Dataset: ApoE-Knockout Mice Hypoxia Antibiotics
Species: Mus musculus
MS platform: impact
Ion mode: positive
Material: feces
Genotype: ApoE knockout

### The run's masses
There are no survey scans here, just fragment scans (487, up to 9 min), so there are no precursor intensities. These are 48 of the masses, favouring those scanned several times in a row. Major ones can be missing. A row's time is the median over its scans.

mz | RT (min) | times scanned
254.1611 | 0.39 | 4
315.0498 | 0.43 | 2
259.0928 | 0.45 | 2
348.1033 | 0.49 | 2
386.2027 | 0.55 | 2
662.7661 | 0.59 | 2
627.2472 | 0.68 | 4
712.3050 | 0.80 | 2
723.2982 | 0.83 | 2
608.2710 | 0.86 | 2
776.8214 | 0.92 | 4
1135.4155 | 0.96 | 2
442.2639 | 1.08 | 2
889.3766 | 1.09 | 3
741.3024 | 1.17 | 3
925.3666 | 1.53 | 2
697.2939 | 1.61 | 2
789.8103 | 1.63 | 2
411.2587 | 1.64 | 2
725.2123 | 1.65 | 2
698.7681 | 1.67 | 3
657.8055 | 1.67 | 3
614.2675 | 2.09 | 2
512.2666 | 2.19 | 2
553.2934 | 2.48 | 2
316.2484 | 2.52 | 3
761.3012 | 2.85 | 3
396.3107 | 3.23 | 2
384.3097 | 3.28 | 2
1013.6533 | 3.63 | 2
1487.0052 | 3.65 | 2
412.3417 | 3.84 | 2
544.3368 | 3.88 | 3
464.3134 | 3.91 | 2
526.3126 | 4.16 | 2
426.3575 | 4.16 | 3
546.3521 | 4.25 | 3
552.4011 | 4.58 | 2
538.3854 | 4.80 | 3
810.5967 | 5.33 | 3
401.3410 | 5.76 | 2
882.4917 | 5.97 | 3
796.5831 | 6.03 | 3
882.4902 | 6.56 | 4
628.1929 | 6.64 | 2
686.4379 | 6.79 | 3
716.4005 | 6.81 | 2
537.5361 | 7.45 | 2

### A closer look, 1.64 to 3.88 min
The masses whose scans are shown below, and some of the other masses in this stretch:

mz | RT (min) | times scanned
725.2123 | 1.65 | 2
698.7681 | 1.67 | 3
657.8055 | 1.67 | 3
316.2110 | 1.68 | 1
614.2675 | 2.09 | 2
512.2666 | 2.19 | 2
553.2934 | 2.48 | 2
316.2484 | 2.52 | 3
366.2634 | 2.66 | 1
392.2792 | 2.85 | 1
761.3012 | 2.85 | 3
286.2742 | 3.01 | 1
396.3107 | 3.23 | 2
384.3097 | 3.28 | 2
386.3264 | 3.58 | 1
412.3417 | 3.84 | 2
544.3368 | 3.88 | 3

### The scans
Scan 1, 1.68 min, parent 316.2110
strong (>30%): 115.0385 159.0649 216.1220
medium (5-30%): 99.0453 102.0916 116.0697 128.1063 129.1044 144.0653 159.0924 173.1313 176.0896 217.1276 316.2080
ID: Ion formula C16H30NO5+; adduct and structure open. Confidence 0.92.
Ranked candidates:
  COC(=O)CCC(=O)OCCN1C(C)(C)CC(O)CC1(C)C as [M+H]+: 20%
  Artemether, COC1OC2OC3(C)CCC4C(C)CCC(C1C)C24OO3 as [M+NH4]+: 4%
  C=C(CC(=O)OC)OOCCN1C(C)(C)CC(O)CC1(C)C as [M+H]+: 4%
  COC(=O)CCC(=O)OCCN1C(C)(C)CCC(O)C1(C)C as [M+H]+: 4%
  other: 68%
Annotated peaks:
  102.0916 = C5H12NO+
  115.0385 = C5H7O3+
  116.0697 = C5H10NO2+
  128.1063 = C7H14NO+ loss of C9H16O4
  144.0653 = C6H10NO3+ loss of C10H20O2
  159.0649 = C7H11O4+ loss of C9H19NO
  173.1313 = C13H17+
  216.1220 = C10H18NO4+ loss of C6H12O
  316.2080 = C16H30NO5+ (precursor)

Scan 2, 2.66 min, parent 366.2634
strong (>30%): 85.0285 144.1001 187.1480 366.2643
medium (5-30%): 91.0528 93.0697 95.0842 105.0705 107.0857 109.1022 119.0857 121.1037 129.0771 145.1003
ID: Ion formula C21H36NO4+; adduct and structure open. Confidence 0.98.
Annotated peaks:
  85.0285 = C4H5O2+
  93.0697 = C7H9+
  105.0705 = C8H9+
  107.0857 = C8H11+
  119.0857 = C9H11+
  145.1003 = C11H13+
  187.1480 = C14H19+ loss of C7H17NO4
  366.2643 = C21H36NO4+ (precursor)

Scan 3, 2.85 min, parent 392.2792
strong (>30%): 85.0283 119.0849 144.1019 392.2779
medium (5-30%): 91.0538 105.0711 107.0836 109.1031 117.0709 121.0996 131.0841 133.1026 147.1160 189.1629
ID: Ion formula C23H38NO4+; adduct and structure open. Confidence 0.96.
Annotated peaks:
  85.0283 = C4H5O2+
  91.0538 = C7H7+
  119.0849 = C9H11+
  144.1019 = C7H14NO2+
  147.1160 = C11H15+
  189.1629 = C14H21+
  392.2779 = C23H38NO4+ (precursor)

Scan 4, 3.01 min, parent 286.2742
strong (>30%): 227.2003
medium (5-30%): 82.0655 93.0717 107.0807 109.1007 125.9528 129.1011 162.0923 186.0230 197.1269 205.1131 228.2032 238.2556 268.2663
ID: Ion formula C17H36NO2+; adduct and structure open. Confidence 0.96.
Annotated peaks:
  82.0655 = C5H8N+
  109.1007 = C8H13+
  227.2003 = C14H27O2+ loss of C3H9N

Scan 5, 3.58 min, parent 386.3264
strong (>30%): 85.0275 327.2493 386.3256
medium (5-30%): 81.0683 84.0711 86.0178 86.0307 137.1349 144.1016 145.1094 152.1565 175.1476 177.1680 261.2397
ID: Ion formula C22H44NO4+; adduct and structure open. Confidence 0.92.
Annotated peaks:
  85.0275 = C4H5O2+
  144.1016 = C7H14NO2+
  175.1476 = C13H19+
  386.3256 = C22H44NO4+ (precursor)

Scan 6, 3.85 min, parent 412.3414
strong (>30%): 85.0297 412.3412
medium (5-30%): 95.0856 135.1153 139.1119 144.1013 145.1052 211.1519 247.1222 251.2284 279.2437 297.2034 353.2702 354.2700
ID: acylcarnitine; CAR 17:1; C24H45NO4; [M+H]+.
Annotated peaks:
  95.0856 = C7H11+
  139.1119 = C9H15O+
  144.1013 = C7H14NO2+
  412.3412 = C24H46NO4+ (precursor)

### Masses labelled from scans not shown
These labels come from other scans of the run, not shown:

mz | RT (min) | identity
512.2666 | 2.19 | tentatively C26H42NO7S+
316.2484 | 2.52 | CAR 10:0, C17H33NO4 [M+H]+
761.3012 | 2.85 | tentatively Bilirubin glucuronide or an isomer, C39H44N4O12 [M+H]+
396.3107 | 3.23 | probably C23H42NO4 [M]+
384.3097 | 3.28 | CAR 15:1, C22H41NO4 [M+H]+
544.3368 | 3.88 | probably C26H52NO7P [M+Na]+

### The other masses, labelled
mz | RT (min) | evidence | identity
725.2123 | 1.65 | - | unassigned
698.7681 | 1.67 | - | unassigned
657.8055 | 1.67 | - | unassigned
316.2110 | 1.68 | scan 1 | C16H30NO5+
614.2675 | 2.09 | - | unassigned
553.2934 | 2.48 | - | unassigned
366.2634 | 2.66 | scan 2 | C21H36NO4+
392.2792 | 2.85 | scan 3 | C23H38NO4+
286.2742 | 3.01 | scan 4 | C17H36NO2+
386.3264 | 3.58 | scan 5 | C22H44NO4+
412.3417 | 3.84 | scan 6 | CAR 17:1, C24H45NO4 [M+H]+